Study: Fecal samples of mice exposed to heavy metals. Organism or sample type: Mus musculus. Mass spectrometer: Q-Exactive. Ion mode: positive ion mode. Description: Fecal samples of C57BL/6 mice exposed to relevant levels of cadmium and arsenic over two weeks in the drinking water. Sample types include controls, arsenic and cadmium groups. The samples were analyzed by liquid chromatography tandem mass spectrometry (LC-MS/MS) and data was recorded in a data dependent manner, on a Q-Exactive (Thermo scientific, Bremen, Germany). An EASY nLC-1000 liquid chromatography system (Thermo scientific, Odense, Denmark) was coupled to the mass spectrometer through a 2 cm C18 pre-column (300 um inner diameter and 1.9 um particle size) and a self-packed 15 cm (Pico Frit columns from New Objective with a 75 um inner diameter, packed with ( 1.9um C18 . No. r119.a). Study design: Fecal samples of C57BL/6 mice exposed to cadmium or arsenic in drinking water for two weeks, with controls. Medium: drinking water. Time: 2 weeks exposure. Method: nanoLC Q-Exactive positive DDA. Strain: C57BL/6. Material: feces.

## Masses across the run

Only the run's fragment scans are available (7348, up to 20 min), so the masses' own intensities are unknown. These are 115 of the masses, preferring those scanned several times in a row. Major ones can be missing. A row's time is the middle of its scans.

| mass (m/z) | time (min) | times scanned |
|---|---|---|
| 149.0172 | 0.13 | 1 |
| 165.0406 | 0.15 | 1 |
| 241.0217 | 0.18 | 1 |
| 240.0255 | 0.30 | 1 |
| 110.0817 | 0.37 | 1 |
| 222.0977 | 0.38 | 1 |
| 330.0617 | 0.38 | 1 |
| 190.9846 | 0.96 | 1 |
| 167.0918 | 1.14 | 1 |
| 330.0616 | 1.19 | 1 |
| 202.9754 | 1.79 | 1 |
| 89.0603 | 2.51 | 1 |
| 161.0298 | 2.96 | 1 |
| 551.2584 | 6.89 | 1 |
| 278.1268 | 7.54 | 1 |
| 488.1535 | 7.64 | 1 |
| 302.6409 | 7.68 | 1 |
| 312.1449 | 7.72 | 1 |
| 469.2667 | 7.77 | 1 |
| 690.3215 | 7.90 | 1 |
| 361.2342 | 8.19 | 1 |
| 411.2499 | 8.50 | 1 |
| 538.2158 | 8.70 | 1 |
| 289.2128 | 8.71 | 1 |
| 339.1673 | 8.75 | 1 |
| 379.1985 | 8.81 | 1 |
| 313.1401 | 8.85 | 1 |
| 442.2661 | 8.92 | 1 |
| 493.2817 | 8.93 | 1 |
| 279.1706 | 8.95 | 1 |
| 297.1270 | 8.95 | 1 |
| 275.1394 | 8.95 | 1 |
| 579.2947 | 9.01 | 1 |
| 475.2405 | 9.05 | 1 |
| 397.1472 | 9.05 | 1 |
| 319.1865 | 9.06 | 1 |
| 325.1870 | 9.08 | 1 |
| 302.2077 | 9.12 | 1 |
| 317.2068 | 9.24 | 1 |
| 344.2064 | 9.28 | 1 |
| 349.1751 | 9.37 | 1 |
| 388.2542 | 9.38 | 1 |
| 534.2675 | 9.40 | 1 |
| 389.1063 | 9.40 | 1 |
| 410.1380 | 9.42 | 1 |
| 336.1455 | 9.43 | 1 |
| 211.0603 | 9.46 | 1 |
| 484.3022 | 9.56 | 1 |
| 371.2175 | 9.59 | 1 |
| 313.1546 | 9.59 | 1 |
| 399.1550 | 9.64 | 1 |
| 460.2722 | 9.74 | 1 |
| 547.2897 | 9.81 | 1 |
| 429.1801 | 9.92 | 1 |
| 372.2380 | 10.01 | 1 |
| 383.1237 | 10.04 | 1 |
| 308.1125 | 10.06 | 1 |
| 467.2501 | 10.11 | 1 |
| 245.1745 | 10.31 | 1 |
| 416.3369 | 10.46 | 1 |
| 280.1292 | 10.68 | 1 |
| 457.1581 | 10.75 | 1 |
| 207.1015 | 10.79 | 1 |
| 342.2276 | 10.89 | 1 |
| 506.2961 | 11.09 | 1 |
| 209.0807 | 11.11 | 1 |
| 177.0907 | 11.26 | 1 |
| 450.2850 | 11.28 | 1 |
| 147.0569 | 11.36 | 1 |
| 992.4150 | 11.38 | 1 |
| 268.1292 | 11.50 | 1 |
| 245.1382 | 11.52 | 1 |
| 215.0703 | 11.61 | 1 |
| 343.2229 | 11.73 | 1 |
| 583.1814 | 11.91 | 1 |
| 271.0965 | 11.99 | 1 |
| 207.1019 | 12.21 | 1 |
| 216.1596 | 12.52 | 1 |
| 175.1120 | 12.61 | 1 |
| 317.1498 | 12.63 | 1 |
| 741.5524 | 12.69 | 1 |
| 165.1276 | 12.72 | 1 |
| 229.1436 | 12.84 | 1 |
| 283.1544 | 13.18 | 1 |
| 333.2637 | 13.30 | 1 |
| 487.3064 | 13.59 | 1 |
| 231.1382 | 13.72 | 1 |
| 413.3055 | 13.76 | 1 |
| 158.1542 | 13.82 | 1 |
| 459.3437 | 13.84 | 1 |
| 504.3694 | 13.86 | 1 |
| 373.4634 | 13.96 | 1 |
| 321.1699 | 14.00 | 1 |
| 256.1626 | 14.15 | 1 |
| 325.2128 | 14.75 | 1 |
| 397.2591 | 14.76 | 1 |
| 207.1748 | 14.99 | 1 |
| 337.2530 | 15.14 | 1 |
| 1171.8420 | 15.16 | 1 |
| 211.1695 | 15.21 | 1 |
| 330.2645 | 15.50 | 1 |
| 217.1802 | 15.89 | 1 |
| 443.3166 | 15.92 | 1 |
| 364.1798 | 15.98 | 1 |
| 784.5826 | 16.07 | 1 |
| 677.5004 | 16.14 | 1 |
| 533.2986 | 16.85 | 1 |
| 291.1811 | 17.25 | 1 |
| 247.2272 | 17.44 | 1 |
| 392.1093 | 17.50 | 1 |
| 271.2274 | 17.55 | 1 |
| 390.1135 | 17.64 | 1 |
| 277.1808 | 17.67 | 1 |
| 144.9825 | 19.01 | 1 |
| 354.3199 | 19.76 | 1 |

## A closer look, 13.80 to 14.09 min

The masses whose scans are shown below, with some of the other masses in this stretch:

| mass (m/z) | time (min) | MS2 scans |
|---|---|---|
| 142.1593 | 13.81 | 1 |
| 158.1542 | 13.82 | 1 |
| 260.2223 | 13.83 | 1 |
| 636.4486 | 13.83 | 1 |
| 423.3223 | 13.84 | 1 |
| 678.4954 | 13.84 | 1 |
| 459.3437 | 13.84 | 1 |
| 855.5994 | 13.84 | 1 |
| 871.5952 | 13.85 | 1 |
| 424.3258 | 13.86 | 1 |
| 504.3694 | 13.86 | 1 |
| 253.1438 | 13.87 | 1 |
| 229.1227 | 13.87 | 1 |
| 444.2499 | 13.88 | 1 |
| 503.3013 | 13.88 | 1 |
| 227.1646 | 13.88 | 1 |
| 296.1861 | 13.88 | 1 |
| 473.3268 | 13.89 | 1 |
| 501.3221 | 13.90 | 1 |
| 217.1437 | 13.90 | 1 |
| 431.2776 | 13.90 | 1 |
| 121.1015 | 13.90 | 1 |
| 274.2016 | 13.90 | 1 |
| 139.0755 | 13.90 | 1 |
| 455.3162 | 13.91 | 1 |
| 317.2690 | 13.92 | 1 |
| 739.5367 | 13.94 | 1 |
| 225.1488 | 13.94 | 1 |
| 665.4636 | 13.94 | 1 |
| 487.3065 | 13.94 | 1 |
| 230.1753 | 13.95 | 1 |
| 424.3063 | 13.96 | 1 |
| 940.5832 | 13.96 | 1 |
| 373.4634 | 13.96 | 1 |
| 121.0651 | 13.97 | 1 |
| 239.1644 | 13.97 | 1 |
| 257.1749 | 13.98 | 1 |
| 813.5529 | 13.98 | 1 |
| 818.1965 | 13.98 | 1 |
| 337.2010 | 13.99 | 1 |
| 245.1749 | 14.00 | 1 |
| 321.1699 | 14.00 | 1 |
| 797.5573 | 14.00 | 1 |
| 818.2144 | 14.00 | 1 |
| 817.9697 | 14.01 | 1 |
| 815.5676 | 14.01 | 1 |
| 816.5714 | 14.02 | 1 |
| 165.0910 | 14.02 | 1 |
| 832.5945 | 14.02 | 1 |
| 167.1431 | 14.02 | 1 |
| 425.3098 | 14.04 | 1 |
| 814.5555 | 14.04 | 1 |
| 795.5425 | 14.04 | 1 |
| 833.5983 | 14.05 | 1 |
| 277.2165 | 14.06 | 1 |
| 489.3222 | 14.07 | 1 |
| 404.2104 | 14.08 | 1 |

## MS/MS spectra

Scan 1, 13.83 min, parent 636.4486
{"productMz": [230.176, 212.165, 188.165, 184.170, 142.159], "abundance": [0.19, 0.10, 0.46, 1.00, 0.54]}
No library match. Ranked ion formulas (unconfirmed): C36H62NO8+, score 0.84. Assuming C36H62NO8+: peaks explained: 230.176 C12H24NO3+, 212.165 C12H22NO2+, 188.165 C10H22NO2+, 184.170 C11H22NO+, 142.159 C9H20N+.

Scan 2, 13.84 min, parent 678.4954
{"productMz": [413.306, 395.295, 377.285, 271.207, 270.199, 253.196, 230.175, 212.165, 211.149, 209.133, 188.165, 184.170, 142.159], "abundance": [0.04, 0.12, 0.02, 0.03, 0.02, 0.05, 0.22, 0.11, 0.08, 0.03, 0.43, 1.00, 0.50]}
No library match. Ranked ion formulas (unconfirmed): C39H68NO8+, score 0.72. If right, neutral C39H67NO8, [M+H]+. Assuming C39H68NO8+: peaks explained: 413.306 C27H41O3+, 253.196 C19H25+, 230.175 C12H24NO3+, 212.165 C12H22NO2+, 211.149 C16H19+, 188.165 C10H22NO2+, 184.170 C11H22NO+, 142.159 C9H20N+.

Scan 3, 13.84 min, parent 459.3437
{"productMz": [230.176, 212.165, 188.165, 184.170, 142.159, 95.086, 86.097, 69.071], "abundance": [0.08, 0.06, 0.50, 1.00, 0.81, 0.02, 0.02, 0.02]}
Best ion formula, uncertain: C24H47N2O6+. (p = 0.70).
Possible structures for C24H46N2O6 [M+H]+ (probability): CCCCCC1CC(C(=O)NC(C(C)C)C2OC(CCC)C(O)C(O)C2O)N(CCO)C1 0.24; something else 0.76
Assigned peaks: 142.159 C9H20N+; 184.170 C11H22NO+; 188.165 C10H22NO2+; 212.165 C12H22NO2+; 230.176 C12H24NO3+

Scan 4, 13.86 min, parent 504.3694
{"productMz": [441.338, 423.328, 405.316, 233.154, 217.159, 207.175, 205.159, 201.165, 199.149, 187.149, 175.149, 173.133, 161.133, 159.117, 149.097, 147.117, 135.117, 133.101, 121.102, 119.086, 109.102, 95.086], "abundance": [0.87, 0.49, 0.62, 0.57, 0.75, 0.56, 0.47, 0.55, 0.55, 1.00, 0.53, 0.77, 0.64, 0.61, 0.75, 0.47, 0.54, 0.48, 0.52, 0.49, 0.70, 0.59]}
Ion formula C30H50NO5+; adduct and structure open. (p = 0.99).
Assigned peaks: 95.086 C7H11+; 109.102 C8H13+; 119.086 C9H11+; 121.102 C9H13+; 133.101 C10H13+; 135.117 C10H15+; 147.117 C11H15+; 149.097 C10H13O+; 159.117 C12H15+; 161.133 C12H17+; 173.133 C13H17+; 175.149 C13H19+; 187.149 C14H19+; 199.149 C15H19+; 201.165 C15H21+; 205.159 C14H21O+; 207.175 C14H23O+; 217.159 C15H21O+; 233.154 C15H21O2+; 405.316 C29H41O+; 423.328 C29H43O2+; 441.338 C29H45O3+ (CH5NO2 lost)

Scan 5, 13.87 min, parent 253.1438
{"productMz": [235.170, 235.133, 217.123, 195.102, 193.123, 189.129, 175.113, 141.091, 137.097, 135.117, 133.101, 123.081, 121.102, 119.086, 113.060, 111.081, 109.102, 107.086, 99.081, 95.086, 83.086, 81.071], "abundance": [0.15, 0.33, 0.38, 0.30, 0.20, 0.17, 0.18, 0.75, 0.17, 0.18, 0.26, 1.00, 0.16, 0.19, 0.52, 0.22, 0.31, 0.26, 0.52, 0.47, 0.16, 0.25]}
Likely formula C14H20O4 ([M+H]+, ion C14H21O4+). (p = 0.83).
Assigned peaks: 81.071 C6H9+; 83.086 C6H11+; 95.086 C7H11+; 99.081 C6H11O+; 107.086 C8H11+; 109.102 C8H13+; 111.081 C7H11O+; 113.060 C6H9O2+; 119.086 C9H11+; 121.102 C9H13+; 123.081 C8H11O+; 133.101 C10H13+; 135.117 C10H15+; 137.097 C9H13O+; 141.091 C8H13O2+; 175.113 C12H15O+ (C2H6O3 lost); 189.129 C13H17O+ (CH2O2 + H2O lost); 193.123 C12H17O2+ (C2H4O2 lost); 195.102 C11H15O3+ (C3H6O lost); 217.123 C14H17O2+ (2 H2O lost); 235.133 C14H19O3+ (H2O lost)

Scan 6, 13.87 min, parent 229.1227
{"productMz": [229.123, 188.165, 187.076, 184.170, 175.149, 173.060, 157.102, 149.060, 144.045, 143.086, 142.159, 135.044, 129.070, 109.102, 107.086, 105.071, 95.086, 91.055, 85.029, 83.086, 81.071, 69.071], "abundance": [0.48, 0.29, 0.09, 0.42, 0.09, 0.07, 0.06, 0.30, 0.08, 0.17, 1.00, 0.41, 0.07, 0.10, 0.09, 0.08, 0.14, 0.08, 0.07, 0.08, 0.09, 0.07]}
Ion formula C15H17O2+; adduct and structure open. Much of the strong signal is not assigned to this ion.

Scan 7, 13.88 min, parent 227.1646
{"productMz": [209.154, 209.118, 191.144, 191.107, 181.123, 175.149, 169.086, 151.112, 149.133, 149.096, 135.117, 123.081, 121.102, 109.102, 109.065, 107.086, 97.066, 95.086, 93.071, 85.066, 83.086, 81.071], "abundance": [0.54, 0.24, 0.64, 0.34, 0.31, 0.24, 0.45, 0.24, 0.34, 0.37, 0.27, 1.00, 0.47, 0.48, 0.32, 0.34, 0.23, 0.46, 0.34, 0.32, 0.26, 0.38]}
Likely formula C13H22O3 ([M+H]+, ion C13H23O3+). (p = 0.84).
Assigned peaks: 81.071 C6H9+; 83.086 C6H11+; 85.066 C5H9O+; 93.071 C7H9+; 95.086 C7H11+; 97.066 C6H9O+; 107.086 C8H11+; 109.065 C7H9O+; 109.102 C8H13+; 121.102 C9H13+; 123.081 C8H11O+; 135.117 C10H15+ (C3H8O3 lost); 149.096 C10H13O+; 149.133 C11H17+ (C2H6O3 lost); 151.112 C10H15O+ (C3H8O2 lost); 169.086 C9H13O3+ (C4H10 lost); 181.123 C11H17O2+ (C2H6O lost); 191.144 C13H19O+ (2 H2O lost); 209.154 C13H21O2+ (H2O lost)

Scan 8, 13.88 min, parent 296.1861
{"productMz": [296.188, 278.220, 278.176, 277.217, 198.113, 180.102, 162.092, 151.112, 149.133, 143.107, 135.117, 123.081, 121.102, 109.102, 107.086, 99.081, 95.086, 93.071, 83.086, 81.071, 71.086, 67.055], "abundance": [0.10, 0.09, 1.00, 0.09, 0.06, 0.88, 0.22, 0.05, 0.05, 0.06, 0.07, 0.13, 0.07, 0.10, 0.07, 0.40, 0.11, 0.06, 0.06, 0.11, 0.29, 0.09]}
Likely formula C16H25NO4 ([M+H]+, ion C16H26NO4+). (p = 0.96).
Assigned peaks: 67.055 C5H7+; 71.086 C5H11+; 81.071 C6H9+; 83.086 C6H11+; 93.071 C7H9+; 95.086 C7H11+; 99.081 C6H11O+; 107.086 C8H11+; 109.102 C8H13+; 121.102 C9H13+; 123.081 C8H11O+; 135.117 C10H15+; 143.107 C8H15O2+; 149.133 C11H17+; 151.112 C10H15O+; 162.092 C10H12NO+; 180.102 C10H14NO2+; 198.113 C10H16NO3+ (C6H10O lost); 278.176 C16H24NO3+ (H2O lost); 296.188 C16H26NO4+ (precursor)

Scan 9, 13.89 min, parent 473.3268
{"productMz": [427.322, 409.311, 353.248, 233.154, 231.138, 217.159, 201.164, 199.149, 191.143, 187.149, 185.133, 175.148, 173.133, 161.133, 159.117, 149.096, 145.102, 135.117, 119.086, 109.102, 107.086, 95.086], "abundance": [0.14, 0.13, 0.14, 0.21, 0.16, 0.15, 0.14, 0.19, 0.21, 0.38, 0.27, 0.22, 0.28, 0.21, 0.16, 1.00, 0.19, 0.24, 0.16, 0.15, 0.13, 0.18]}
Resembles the [M+H]+ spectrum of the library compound (C=C(C)C1CCC2(C(=O)O)CCC3(C)C(CCC4C5(C)CCC(=O)C(C)(C)C5C(O)CC43C)C12, m/z 471.3469); the precursor differs by +O -CH2. Formula C29H44O5, [M+H]+. The formula is firmer than the structure.
Assigned peaks: 95.086 C7H11+; 107.086 C8H11+; 109.102 C8H13+; 119.086 C9H11+; 135.117 C10H15+; 145.102 C11H13+; 149.096 C10H13O+; 159.117 C12H15+; 161.133 C12H17+; 173.133 C13H17+; 175.148 C13H19+; 185.133 C14H17+; 187.149 C14H19+; 191.143 C13H19O+; 199.149 C15H19+; 201.164 C15H21+; 217.159 C15H21O+; 233.154 C15H21O2+; 409.311 C28H41O2+ (CH2O2 + H2O lost)

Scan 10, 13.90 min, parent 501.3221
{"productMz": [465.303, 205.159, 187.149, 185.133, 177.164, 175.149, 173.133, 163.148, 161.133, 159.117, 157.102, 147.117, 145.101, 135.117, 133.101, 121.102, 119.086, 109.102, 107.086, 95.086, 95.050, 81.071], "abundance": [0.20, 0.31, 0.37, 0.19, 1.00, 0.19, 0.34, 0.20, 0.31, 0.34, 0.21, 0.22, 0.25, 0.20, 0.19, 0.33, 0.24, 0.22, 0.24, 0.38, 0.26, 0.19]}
Ion formula C30H45O6+; adduct and structure open. (p = 1.00). Class: Prenol lipids.
Assigned peaks: 81.071 C6H9+; 95.050 C6H7O+; 95.086 C7H11+; 107.086 C8H11+; 109.102 C8H13+; 119.086 C9H11+; 121.102 C9H13+; 133.101 C10H13+; 135.117 C10H15+; 145.101 C11H13+; 147.117 C11H15+; 157.102 C12H13+; 159.117 C12H15+; 161.133 C12H17+; 163.148 C12H19+; 173.133 C13H17+; 175.149 C13H19+; 177.164 C13H21+; 185.133 C14H17+; 187.149 C14H19+; 205.159 C14H21O+; 465.303 C30H41O4+ (2 H2O lost)

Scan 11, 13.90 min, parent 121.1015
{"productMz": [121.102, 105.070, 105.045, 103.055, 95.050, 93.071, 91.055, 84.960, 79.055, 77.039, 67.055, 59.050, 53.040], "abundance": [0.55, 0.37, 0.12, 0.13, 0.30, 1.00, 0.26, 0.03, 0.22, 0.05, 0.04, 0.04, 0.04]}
Ion formula C9H13+; adduct and structure open. (p = 1.00).
Possible structures for C9H14O [M+H-H2O]+ (probability): 2-methylocta-3,5,7-trien-2-ol, C=CC=CC=CC(C)(C)O 0.13; nona-3,5,7-trien-2-ol, CC=CC=CC=CC(C)O 0.09; 2,6-dimethylhept-5-en-3-yn-2-ol, CC(C)=CC#CC(C)(C)O 0.04; something else 0.74
Assigned peaks: 67.055 C5H7+ (C4H6 lost); 77.039 C6H5+ (C3H8 lost); 79.055 C6H7+ (C3H6 lost); 91.055 C7H7+ (C2H6 lost); 93.071 C7H9+ (C2H4 lost); 105.070 C8H9+ (CH4 lost); 121.102 C9H13+ (precursor)

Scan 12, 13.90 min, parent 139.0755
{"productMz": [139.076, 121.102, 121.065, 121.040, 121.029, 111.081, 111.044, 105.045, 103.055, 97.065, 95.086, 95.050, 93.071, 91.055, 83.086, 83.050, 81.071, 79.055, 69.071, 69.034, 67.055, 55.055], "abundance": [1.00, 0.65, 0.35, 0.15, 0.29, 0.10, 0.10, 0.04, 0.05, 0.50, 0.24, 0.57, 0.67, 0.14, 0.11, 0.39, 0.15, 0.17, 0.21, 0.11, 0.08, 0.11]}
Likely formula C8H10O2 ([M+H]+, ion C8H11O2+). (p = 0.96).
Assigned peaks: 55.055 C4H7+ (C4H4O2 lost); 67.055 C5H7+ (C3H4O2 lost); 69.034 C4H5O+ (C4H6O lost); 69.071 C5H9+ (C3H2O2 lost); 79.055 C6H7+ (C2H4O2 lost); 81.071 C6H9+ (C2H2O2 lost); 83.050 C5H7O+ (C3H4O lost); 83.086 C6H11+ (C2O2 lost); 91.055 C7H7+ (CH4O2 lost); 93.071 C7H9+ (CH2O2 lost); 95.050 C6H7O+ (C2H4O lost); 95.086 C7H11+ (CO2 lost); 97.065 C6H9O+ (C2H2O lost); 103.055 C8H7+ (2 H2O lost); 111.044 C6H7O2+ (C2H4 lost); 111.081 C7H11O+ (CO lost); 121.065 C8H9O+ (H2O lost); 139.076 C8H11O2+ (precursor)

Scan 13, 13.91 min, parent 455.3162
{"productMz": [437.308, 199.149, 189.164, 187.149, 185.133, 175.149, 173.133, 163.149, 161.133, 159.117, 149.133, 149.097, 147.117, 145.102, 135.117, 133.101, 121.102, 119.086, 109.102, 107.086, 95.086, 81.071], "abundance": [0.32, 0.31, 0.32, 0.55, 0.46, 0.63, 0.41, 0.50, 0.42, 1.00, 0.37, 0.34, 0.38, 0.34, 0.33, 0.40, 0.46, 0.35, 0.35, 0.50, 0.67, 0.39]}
Level 3: related to the [M+H-H2O]+ ion of Asiatic Acid, CC1CCC2(C(=O)O)CCC3(C)C(=CCC4C5(C)CC(O)C(O)C(C)(CO)C5CCC43C)C2C1C, with -CH4 (-16.0313 Da). That gives C29H43O4+. The link is tentative.
Assigned peaks: 81.071 C6H9+; 95.086 C7H11+; 107.086 C8H11+; 109.102 C8H13+; 119.086 C9H11+; 121.102 C9H13+; 133.101 C10H13+; 135.117 C10H15+; 145.102 C11H13+; 147.117 C11H15+; 149.133 C11H17+; 159.117 C12H15+; 161.133 C12H17+; 163.149 C12H19+; 173.133 C13H17+; 175.149 C13H19+; 185.133 C14H17+; 187.149 C14H19+; 189.164 C14H21+; 199.149 C15H19+; 437.308 C29H41O3+ (H2O lost)

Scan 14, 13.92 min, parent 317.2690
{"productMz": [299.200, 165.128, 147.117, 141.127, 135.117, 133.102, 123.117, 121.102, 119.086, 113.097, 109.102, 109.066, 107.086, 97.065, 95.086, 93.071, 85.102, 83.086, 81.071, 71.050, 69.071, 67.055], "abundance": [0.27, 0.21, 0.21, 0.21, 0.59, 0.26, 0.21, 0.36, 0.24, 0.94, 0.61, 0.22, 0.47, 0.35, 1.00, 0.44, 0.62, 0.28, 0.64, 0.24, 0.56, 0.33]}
Likely formula C18H36O4 ([M+H]+, ion C18H37O4+). (p = 0.97). Class: Fatty Acyls.
Possible structures for C18H36O4 [M+H]+ (probability): 9,10-Dihydroxystearic acid, CCCCCCCCC(O)C(O)CCCCCCCC(=O)O 0.06; 11,12-dihydroxyoctadecanoic acid, CCCCCCC(O)C(O)CCCCCCCCCC(=O)O 0.06; something else 0.88
Assigned peaks: 67.055 C5H7+; 69.071 C5H9+; 71.050 C4H7O+; 81.071 C6H9+; 83.086 C6H11+; 85.102 C6H13+; 93.071 C7H9+; 95.086 C7H11+; 97.065 C6H9O+; 107.086 C8H11+; 109.066 C7H9O+; 109.102 C8H13+; 113.097 C7H13O+; 119.086 C9H11+; 121.102 C9H13+; 123.117 C9H15+; 133.102 C10H13+; 135.117 C10H15+; 141.127 C9H17O+; 147.117 C11H15+; 165.128 C11H17O+

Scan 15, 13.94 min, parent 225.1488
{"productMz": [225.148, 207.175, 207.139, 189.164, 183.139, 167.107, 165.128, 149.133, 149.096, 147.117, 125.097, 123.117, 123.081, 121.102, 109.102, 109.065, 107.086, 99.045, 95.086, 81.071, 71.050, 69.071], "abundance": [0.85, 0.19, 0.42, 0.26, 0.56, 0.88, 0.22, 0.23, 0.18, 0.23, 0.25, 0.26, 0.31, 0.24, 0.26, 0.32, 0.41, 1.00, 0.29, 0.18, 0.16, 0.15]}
Ion formula C13H21O3+; adduct and structure open. (p = 1.00).
Assigned peaks: 69.071 C5H9+; 71.050 C4H7O+; 81.071 C6H9+; 95.086 C7H11+; 99.045 C5H7O2+; 107.086 C8H11+; 109.065 C7H9O+; 109.102 C8H13+; 121.102 C9H13+; 123.081 C8H11O+; 123.117 C9H15+; 125.097 C8H13O+; 147.117 C11H15+ (C2H6O3 lost); 149.096 C10H13O+ (C3H8O2 lost); 149.133 C11H17+ (C2H4O3 lost); 165.128 C11H17O+ (C2H4O2 lost); 167.107 C10H15O2+ (C3H6O lost); 183.139 C11H19O2+ (C2H2O lost); 207.139 C13H19O2+ (H2O lost); 225.148 C13H21O3+ (precursor)

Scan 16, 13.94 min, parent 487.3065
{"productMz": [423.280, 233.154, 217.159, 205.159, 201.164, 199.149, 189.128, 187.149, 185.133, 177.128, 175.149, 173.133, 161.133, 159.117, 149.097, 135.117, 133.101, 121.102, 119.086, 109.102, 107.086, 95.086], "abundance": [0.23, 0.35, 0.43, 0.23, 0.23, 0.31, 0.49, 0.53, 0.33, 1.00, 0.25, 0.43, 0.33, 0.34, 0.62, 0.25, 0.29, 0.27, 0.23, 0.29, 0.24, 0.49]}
Best ion formula, uncertain: C29H43O6+. (p = 0.81).
Assigned peaks: 95.086 C7H11+; 107.086 C8H11+; 109.102 C8H13+; 119.086 C9H11+; 121.102 C9H13+; 133.101 C10H13+; 135.117 C10H15+; 149.097 C10H13O+; 159.117 C12H15+; 161.133 C12H17+; 173.133 C13H17+; 175.149 C13H19+; 177.128 C12H17O+; 185.133 C14H17+; 187.149 C14H19+; 189.128 C13H17O+; 199.149 C15H19+; 201.164 C15H21+; 205.159 C14H21O+; 217.159 C15H21O+; 233.154 C15H21O2+

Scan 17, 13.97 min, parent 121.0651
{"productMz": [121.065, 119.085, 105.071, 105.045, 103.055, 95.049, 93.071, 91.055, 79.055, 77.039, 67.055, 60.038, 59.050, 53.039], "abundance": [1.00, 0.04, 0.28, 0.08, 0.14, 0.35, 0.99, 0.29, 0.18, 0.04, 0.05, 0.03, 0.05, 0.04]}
Ion formula C8H9O+; adduct and structure open. (p = 1.00). Class: Benzene and substituted derivatives.
Assigned peaks: 53.039 C4H5+ (C4H4O lost); 67.055 C5H7+ (C3H2O lost); 79.055 C6H7+ (C2H2O lost); 91.055 C7H7+ (CH2O lost); 93.071 C7H9+ (CO lost); 95.049 C6H7O+ (C2H2 lost); 103.055 C8H7+ (H2O lost); 121.065 C8H9O+ (precursor)

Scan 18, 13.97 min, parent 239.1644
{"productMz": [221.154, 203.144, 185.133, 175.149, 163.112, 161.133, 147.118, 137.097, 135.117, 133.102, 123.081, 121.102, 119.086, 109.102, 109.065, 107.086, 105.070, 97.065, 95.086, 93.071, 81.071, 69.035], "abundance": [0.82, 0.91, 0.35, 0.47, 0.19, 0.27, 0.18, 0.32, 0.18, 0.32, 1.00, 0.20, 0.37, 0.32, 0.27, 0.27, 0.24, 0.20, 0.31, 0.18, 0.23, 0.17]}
Ion formula C14H23O3+; adduct and structure open. (p = 1.00).
Assigned peaks: 69.035 C4H5O+; 81.071 C6H9+; 93.071 C7H9+; 95.086 C7H11+; 97.065 C6H9O+; 105.070 C8H9+; 107.086 C8H11+; 109.065 C7H9O+; 109.102 C8H13+; 119.086 C9H11+; 121.102 C9H13+; 123.081 C8H11O+; 133.102 C10H13+; 135.117 C10H15+; 137.097 C9H13O+; 147.118 C11H15+ (C3H8O3 lost); 161.133 C12H17+ (C2H6O3 lost); 163.112 C11H15O+ (C3H8O2 lost); 175.149 C13H19+ (CH2O2 + H2O lost); 185.133 C14H17+ (3 H2O lost); 203.144 C14H19O+ (2 H2O lost); 221.154 C14H21O2+ (H2O lost)

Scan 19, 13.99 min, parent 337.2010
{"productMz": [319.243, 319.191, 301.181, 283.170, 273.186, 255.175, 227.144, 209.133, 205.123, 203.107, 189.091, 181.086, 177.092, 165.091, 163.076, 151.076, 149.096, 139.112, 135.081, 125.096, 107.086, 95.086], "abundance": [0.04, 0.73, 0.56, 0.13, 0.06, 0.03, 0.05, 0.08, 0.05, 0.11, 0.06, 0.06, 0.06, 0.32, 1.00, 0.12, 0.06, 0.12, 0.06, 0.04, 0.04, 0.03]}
Ion formula C19H29O5+; adduct and structure open. (p = 1.00).
Assigned peaks: 135.081 C9H11O+; 139.112 C9H15O+; 149.096 C10H13O+; 151.076 C9H11O2+; 163.076 C10H11O2+; 165.091 C10H13O2+; 177.092 C11H13O2+; 181.086 C10H13O3+; 189.091 C12H13O2+; 203.107 C13H15O2+; 205.123 C13H17O2+; 209.133 C16H17+; 227.144 C16H19O+; 273.186 C18H25O2+ (CH2O2 + H2O lost); 283.170 C19H23O2+ (3 H2O lost); 301.181 C19H25O3+ (2 H2O lost); 319.191 C19H27O4+ (H2O lost)

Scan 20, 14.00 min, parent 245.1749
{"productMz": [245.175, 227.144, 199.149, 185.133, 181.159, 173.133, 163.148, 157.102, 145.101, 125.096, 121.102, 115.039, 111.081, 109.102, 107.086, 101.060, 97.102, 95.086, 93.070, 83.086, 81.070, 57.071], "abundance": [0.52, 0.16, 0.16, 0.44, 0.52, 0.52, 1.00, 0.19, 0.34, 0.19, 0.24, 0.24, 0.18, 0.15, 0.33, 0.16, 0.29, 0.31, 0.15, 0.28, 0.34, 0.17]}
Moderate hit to Brassylic acid, C(CCCCCCCCC(=O)O)CCC(=O)O; C13H24O4 as [M+H]+. The formula is firmer than the structure. In shorthand, FA 13:1;O2. The spectrum does not place double bonds or branches.
Assigned peaks: 57.071 C4H9+; 81.070 C6H9+; 83.086 C6H11+; 93.070 C7H9+; 95.086 C7H11+; 97.102 C7H13+; 101.060 C5H9O2+; 107.086 C8H11+; 109.102 C8H13+; 111.081 C7H11O+; 121.102 C9H13+; 125.096 C8H13O+; 163.148 C12H19+; 173.133 C13H17+; 181.159 C12H21O+ (CH2O2 + H2O lost); 245.175 C13H25O4+ (precursor)

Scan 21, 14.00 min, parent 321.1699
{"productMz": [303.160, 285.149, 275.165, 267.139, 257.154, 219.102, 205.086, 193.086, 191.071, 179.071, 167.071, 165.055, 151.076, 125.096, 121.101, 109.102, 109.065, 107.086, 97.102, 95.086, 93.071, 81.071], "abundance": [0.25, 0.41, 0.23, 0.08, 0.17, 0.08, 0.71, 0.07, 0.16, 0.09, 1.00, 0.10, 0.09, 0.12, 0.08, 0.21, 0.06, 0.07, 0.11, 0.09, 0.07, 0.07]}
Ion formula C18H25O5+; adduct and structure open. (p = 0.93).
Assigned peaks: 81.071 C6H9+; 93.071 C7H9+; 95.086 C7H11+; 97.102 C7H13+; 107.086 C8H11+; 109.065 C7H9O+; 109.102 C8H13+; 121.101 C9H13+; 125.096 C8H13O+; 151.076 C9H11O2+; 165.055 C9H9O3+; 167.071 C9H11O3+; 179.071 C10H11O3+; 191.071 C11H11O3+; 193.086 C11H13O3+; 205.086 C12H13O3+; 219.102 C13H15O3+; 257.154 C17H21O2+ (CH2O2 + H2O lost); 267.139 C18H19O2+ (3 H2O lost); 275.165 C17H23O3+ (CH2O2 lost); 285.149 C18H21O3+ (2 H2O lost); 303.160 C18H23O4+ (H2O lost)

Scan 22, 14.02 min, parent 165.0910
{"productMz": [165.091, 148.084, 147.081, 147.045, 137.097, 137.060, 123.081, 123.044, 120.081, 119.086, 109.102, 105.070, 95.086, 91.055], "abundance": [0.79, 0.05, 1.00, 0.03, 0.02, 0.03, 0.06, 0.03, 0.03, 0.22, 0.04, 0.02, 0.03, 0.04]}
Ion formula C10H13O2+; adduct and structure open. (p = 1.00).
Assigned peaks: 119.086 C9H11+ (CH2O2 lost); 123.081 C8H11O+ (C2H2O lost); 147.081 C10H11O+ (H2O lost); 165.091 C10H13O2+ (precursor)

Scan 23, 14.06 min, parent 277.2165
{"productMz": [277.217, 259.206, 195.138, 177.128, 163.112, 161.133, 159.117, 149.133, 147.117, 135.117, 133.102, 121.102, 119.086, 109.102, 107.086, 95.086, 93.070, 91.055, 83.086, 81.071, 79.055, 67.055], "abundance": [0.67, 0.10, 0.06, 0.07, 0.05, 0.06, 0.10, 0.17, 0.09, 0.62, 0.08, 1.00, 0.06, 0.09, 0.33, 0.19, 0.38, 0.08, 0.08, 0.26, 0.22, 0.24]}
Ion formula C18H29O2+; adduct and structure open. (p = 1.00). Class: Fatty Acyls.
Assigned peaks: 67.055 C5H7+; 79.055 C6H7+; 81.071 C6H9+; 83.086 C6H11+; 91.055 C7H7+; 93.070 C7H9+; 95.086 C7H11+; 107.086 C8H11+; 109.102 C8H13+; 119.086 C9H11+; 121.102 C9H13+; 133.102 C10H13+; 135.117 C10H15+; 147.117 C11H15+; 149.133 C11H17+; 159.117 C12H15+; 161.133 C12H17+; 163.112 C11H15O+; 177.128 C12H17O+; 195.138 C12H19O2+ (C6H10 lost); 259.206 C18H27O+ (H2O lost); 277.217 C18H29O2+ (precursor)

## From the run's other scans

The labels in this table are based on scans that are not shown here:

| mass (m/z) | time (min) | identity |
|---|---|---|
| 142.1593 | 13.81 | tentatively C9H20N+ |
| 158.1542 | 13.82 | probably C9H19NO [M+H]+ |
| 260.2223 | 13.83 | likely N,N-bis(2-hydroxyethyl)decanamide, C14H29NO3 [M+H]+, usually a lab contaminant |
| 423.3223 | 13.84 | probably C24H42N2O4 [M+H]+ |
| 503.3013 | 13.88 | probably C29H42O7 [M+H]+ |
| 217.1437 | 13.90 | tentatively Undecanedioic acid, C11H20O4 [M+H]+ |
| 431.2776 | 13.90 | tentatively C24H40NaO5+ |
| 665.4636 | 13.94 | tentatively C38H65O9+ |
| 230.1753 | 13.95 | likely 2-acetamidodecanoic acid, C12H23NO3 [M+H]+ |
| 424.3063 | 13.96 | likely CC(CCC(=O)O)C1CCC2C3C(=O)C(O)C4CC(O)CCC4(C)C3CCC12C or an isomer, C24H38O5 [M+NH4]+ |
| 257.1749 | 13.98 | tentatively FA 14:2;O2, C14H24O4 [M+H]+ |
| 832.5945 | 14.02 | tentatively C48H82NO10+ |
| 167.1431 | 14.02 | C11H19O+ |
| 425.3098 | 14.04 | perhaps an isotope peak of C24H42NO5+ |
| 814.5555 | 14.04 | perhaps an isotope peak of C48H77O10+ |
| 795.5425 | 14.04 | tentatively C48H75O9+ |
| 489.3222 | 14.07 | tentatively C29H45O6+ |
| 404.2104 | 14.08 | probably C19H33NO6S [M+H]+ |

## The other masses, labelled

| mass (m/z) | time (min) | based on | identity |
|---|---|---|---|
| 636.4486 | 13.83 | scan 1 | no label |
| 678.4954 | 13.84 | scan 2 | no label |
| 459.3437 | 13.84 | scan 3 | tentatively C24H47N2O6+ |
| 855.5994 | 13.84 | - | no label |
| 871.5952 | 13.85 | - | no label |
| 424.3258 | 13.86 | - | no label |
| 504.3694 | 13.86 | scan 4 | C30H50NO5+ |
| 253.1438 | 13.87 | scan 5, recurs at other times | probably C14H20O4 [M+H]+ (perhaps background, or a peak's tail) |
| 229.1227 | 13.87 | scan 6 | probably C15H17O2+ (the spectrum may be mixed) |
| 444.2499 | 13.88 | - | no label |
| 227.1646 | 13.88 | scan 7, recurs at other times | probably C13H22O3 [M+H]+ (perhaps background, or a peak's tail) |
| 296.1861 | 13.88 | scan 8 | probably C16H25NO4 [M+H]+ |
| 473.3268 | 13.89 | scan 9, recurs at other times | probably C29H44O5 [M+H]+ (perhaps background, or a peak's tail) |
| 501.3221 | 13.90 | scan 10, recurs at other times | C30H45O6+ (perhaps background, or a peak's tail) |
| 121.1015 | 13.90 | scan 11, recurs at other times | C9H13+ (perhaps background, or a peak's tail) |
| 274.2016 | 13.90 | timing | probably [M+NH4]+ of the molecule that gives 257.1749 (tentatively FA 14:2;O2) |
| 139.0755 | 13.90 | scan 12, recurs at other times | probably C8H10O2 [M+H]+ (perhaps background, or a peak's tail) |
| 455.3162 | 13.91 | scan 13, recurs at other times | C29H43O4+ (perhaps background, or a peak's tail) |
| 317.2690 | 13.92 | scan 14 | probably C18H36O4 [M+H]+ |
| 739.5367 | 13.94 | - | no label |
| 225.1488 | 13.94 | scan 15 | C13H21O3+ |
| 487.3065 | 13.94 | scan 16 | tentatively C29H43O6+ |
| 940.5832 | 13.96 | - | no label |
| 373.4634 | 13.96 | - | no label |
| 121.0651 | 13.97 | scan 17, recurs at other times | C8H9O+ (perhaps background, or a peak's tail) |
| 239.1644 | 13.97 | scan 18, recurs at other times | C14H23O3+ (perhaps background, or a peak's tail) |
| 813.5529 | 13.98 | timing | probably [2M+H]+ of the molecule that gives 424.3063 (C24H38O5) |
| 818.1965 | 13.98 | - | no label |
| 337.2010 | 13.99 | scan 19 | C19H29O5+ |
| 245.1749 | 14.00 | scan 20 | tentatively Brassylic acid or an isomer, C13H24O4 [M+H]+, usually a lab contaminant |
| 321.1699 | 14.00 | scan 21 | C18H25O5+ |
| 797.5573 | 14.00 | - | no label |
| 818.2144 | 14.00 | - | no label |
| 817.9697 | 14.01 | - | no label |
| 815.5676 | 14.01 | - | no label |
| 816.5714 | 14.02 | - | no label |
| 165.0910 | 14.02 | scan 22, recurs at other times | C10H13O2+ (perhaps background, or a peak's tail) |
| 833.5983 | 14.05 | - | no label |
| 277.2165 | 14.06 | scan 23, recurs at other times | C18H29O2+ (perhaps background, or a peak's tail) |

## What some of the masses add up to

- At 13.96 min, 2 masses probably come from one molecule, likely CC(CCC(=O)O)C1CCC2C3C(=O)C(O)C4CC(O)CCC4(C)C3CCC12C or an isomer (C24H38O5): 424.3063 [M+NH4]+ and 813.5529 [2M+H]+.
- At 13.98 min, 2 masses probably come from one molecule, tentatively FA 14:2;O2 (C14H24O4): 257.1749 [M+H]+ and 274.2016 [M+NH4]+.